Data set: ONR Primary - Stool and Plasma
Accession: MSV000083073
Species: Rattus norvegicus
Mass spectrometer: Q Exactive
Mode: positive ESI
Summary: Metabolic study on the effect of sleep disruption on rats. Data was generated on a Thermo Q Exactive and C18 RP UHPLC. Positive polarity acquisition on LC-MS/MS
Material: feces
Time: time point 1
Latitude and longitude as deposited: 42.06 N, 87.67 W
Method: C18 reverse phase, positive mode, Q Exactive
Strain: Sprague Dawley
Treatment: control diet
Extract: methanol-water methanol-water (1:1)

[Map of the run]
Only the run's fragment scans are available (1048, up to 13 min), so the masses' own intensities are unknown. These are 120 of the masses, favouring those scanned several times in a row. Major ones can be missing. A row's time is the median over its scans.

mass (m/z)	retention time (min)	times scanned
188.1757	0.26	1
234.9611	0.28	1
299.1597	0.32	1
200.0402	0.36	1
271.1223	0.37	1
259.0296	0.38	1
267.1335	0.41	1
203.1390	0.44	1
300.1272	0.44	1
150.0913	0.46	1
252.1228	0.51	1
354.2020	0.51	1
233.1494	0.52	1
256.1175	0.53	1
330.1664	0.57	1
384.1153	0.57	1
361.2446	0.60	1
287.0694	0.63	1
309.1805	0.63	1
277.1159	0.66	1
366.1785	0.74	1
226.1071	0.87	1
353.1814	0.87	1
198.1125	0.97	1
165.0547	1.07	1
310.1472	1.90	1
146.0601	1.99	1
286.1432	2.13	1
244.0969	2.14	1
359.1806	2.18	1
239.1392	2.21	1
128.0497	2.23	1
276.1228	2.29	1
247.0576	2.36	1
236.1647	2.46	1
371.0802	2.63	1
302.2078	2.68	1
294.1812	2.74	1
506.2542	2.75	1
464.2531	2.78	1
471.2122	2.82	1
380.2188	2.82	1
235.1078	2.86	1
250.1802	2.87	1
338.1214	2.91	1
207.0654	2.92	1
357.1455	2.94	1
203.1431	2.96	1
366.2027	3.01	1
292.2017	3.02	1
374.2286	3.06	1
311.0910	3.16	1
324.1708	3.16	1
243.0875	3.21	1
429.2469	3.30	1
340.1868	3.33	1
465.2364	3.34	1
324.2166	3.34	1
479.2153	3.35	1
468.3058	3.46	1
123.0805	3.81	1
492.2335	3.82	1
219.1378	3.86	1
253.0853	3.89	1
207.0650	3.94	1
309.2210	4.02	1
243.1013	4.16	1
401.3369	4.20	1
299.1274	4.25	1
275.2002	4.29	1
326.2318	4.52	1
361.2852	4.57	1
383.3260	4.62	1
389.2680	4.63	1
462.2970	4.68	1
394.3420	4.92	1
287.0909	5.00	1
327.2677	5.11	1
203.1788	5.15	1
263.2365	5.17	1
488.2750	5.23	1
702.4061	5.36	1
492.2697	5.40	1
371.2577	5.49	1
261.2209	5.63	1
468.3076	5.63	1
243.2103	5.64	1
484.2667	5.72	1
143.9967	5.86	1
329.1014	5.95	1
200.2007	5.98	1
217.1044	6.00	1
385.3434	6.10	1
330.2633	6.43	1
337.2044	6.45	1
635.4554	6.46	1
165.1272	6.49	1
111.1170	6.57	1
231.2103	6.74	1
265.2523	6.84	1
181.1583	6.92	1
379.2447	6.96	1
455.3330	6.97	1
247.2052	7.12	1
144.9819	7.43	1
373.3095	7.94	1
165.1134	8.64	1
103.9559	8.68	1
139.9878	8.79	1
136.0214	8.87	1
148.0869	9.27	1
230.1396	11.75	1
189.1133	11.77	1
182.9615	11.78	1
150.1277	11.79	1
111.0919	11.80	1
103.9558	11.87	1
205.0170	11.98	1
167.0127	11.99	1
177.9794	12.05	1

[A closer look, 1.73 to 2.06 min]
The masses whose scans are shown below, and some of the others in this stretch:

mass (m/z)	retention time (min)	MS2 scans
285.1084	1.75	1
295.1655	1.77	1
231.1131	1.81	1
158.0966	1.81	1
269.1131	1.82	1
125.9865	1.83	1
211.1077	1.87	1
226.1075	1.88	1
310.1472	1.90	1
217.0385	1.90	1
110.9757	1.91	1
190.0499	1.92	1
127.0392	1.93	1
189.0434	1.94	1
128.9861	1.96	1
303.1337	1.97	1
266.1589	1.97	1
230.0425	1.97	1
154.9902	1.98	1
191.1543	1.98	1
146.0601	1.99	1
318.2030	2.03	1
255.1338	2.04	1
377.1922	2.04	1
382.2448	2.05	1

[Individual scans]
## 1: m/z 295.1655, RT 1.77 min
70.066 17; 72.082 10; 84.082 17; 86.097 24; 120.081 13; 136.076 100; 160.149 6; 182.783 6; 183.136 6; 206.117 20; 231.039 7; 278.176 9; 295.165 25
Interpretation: [M+H]+ of C15H22N2O4; probably H-Tyr-Ile-OH, CCC(C)C(NC(=O)C(N)Cc1ccc(O)cc1)C(=O)O or a near isomer. Likely class: Carboxylic acids and derivatives.
Peak assignments: 70.066 C4H8N+; 72.082 C4H10N+; 84.082 C5H10N+; 86.097 C5H12N+; 120.081 C8H10N+; 136.076 C8H10NO+; 206.117 C12H16NO2+ loss of C3H7NO2; 295.165 precursor
Structure candidates for C15H22N2O4 [M+H]+, most likely first: H-Tyr-Ile-OH, CCC(C)C(NC(=O)C(N)Cc1ccc(O)cc1)C(=O)O: 11%; H-Tyr-Leu-OH, CC(C)CC(NC(=O)C(N)Cc1ccc(O)cc1)C(=O)O: 9%; none of these: 80%

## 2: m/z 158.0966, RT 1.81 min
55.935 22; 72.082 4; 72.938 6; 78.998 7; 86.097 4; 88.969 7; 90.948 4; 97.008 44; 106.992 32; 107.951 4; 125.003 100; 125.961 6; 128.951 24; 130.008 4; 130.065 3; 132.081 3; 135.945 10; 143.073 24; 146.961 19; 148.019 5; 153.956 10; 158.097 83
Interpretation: The ion is C11H12N+. Possibly formed in the source. Some main peaks are unassigned, so the spectrum may be mixed.

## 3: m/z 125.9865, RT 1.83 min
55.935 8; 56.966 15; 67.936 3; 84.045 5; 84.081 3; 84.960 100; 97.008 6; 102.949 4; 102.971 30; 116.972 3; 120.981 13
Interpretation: Reads as calcium adduct ion (CaC3H4NO2+).

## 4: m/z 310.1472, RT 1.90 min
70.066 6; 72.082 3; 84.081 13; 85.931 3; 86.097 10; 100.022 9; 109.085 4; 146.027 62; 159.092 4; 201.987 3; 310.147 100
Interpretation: Tentative formulas, best first: C16H24NO3S+ 0.77. The first would be C16H23NO3S as [M+H]+. Under C16H24NO3S+: assigned ions: 146.027 C5H8NO2S+, 100.022 C4H6NS+, 86.097 C5H12N+, 84.081 C5H10N+, 72.082 C4H10N+, 70.066 C4H8N+.

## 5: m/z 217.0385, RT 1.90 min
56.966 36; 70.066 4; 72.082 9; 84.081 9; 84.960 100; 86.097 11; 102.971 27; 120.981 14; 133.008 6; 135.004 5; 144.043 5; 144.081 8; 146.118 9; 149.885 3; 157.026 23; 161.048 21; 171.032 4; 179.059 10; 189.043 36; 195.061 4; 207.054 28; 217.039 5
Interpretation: Reads as calcium adduct ion (CaC7H13O5+).

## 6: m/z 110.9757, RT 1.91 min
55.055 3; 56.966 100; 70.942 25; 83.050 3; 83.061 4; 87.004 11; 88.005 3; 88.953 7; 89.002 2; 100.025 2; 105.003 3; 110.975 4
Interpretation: Reads as inorganic or metal-containing ion.

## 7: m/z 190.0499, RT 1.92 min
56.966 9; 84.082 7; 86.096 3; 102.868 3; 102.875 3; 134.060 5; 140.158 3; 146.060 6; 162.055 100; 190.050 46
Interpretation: Likely Kynurenic acid, O=C(O)c1cc(=O)c2ccccc2[nH]1 (C10H7NO3, [M+H]+).
Peak assignments: 134.060 C8H8NO+ loss of C2O2; 146.060 C9H8NO+ loss of CO2; 162.055 C9H8NO2+ loss of CO; 190.050 precursor
Structure candidates for C10H7NO3 [M+H]+, most likely first: Kynurenic acid, O=C(O)c1cc(=O)c2ccccc2[nH]1: 75%; none of these: 25%

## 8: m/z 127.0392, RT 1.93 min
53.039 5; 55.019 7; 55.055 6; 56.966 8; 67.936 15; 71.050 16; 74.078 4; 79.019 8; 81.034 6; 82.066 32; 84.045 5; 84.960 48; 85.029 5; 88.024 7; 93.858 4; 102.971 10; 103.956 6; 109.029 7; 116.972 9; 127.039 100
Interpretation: Ion formula probably C6H7O3+. A better scan would help confirm this.

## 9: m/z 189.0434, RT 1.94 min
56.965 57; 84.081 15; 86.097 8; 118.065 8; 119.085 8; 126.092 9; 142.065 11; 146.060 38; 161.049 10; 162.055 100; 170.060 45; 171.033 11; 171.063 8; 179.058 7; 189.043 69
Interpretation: Neutral losses: H2O to 171.033. Low-mass fragments fit 84.081 C5H10N+.

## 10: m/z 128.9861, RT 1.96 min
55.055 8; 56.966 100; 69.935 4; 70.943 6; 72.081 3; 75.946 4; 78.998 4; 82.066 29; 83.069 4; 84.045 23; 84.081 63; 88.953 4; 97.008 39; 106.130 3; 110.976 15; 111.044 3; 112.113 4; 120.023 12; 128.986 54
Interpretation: Neutral losses: H2O to 110.976.

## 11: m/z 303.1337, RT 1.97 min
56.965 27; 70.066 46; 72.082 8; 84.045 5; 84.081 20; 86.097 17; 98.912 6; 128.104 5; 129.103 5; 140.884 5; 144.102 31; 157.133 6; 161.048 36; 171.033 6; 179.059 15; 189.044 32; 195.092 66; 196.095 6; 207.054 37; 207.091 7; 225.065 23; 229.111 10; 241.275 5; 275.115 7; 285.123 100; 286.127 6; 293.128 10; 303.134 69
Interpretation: Ion C16H19N2O4+, likely [M+H]+ of C16H18N2O4; structure open.
Peak assignments: 70.066 C4H8N+; 72.082 C4H10N+; 84.045 C4H6NO+; 84.081 C5H10N+; 86.097 C5H12N+; 129.103 C6H13N2O+; 144.102 C7H14NO2+; 161.048 C9H7NO2+•; 179.059 C9H9NO3+•; 195.092 C13H11N2+; 207.054 C10H9NO4+•; 285.123 C16H17N2O3+ loss of H2O; 303.134 precursor
Structure candidates for C16H18N2O4 [M+H]+, most likely first: Aspergillspin B, OCC(O)C(O)CC(O)c1nccc2c1[nH]c1ccccc12: 53%; none of these: 47%

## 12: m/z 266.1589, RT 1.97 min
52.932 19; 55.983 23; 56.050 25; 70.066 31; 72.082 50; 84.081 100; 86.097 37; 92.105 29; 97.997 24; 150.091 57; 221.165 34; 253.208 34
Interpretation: Neutral losses: C6H12O6 to 86.097. Low-mass fragments fit 150.091 C9H12NO+, 86.097 C5H12N+, 84.081 C5H10N+, 70.066 C4H8N+. Often a marker: 86.097 (leucine or isoleucine immonium), 84.081 (lysine or pipecolate immonium), 70.066 (proline immonium); isomers are possible.

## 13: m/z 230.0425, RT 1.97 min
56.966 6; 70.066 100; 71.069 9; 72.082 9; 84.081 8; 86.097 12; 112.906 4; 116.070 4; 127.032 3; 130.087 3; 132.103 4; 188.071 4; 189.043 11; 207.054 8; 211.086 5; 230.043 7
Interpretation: Tentative formulas, best first: C5H13NO7P+ 0.15. Low-mass fragments fit 70.066 C4H8N+. Often a marker: 70.066 (proline immonium); isomers are possible.

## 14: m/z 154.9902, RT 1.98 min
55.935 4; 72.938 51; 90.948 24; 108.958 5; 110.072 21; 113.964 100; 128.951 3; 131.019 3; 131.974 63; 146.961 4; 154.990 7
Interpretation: Reads as inorganic or metal-containing ion.

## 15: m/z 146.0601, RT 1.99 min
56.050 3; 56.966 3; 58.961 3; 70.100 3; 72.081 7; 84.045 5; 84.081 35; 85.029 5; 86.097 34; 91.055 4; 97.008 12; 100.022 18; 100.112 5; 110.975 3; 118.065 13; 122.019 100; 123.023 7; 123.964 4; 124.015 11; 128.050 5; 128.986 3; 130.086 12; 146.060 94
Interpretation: The ion is C9H8NO+. Possibly formed in the source. Some main peaks are unassigned, so the spectrum may be mixed.

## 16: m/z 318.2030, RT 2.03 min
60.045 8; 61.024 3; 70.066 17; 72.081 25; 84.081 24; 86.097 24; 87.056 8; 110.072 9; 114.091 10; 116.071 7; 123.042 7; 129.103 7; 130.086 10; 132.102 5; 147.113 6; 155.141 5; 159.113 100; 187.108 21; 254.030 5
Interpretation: Ion C14H28N3O5+, likely [M+H]+ of C14H27N3O5; structure open. Likely class: Carboxylic acids and derivatives.
Peak assignments: 60.045 C2H6NO+; 70.066 C4H8N+; 72.081 C4H10N+; 84.081 C5H10N+; 86.097 C5H12N+; 87.056 C3H7N2O+; 110.072 C5H8N3+; 114.091 C6H12NO+; 116.071 C5H10NO2+; 129.103 C6H13N2O+; 130.086 C6H12NO2+; 132.102 C6H14NO2+; 147.113 C6H15N2O2+; 159.113 C7H15N2O2+; 187.108 C8H15N2O3+
Structure candidates for C14H27N3O5 [M+H]+, most likely first: Ser-Val-Ile, CCC(C)C(NC(=O)C(NC(=O)C(N)CO)C(C)C)C(=O)O: 20%; Ser-Val-Leu, CC(C)CC(NC(=O)C(NC(=O)C(N)CO)C(C)C)C(=O)O: 15%; Ser-Leu-Val, CC(C)CC(NC(=O)C(N)CO)C(=O)NC(C(=O)O)C(C)C: 7%; none of these: 58%

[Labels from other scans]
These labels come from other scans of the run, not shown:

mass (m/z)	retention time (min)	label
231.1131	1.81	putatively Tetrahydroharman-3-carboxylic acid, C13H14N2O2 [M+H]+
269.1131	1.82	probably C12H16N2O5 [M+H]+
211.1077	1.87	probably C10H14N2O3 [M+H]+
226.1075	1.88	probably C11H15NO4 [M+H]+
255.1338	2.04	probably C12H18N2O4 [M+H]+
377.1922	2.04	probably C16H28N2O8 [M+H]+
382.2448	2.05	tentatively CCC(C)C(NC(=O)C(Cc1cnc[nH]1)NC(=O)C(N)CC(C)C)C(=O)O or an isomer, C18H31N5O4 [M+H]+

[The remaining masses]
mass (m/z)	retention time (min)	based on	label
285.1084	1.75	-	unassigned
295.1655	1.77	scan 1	likely H-Tyr-Ile-OH or an isomer, C15H22N2O4 [M+H]+
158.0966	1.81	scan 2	probably C11H12N+ (the spectrum may be mixed)
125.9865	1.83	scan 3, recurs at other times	probably a calcium adduct ion (perhaps background, or a peak's tail)
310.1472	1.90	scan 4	unassigned
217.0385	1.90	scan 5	probably a calcium adduct ion
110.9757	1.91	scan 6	probably an inorganic or metal-containing ion
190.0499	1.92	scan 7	likely Kynurenic acid, C10H7NO3 [M+H]+
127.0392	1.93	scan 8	tentatively C6H7O3+
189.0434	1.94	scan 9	unassigned
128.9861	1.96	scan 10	unassigned
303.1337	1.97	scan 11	probably C16H18N2O4 [M+H]+
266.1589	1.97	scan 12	unassigned
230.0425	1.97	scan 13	unassigned
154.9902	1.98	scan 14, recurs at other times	probably an inorganic or metal-containing ion (perhaps background, or a peak's tail)
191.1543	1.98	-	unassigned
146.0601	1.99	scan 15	probably C9H8NO+ (the spectrum may be mixed)
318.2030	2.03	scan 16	probably C14H27N3O5 [M+H]+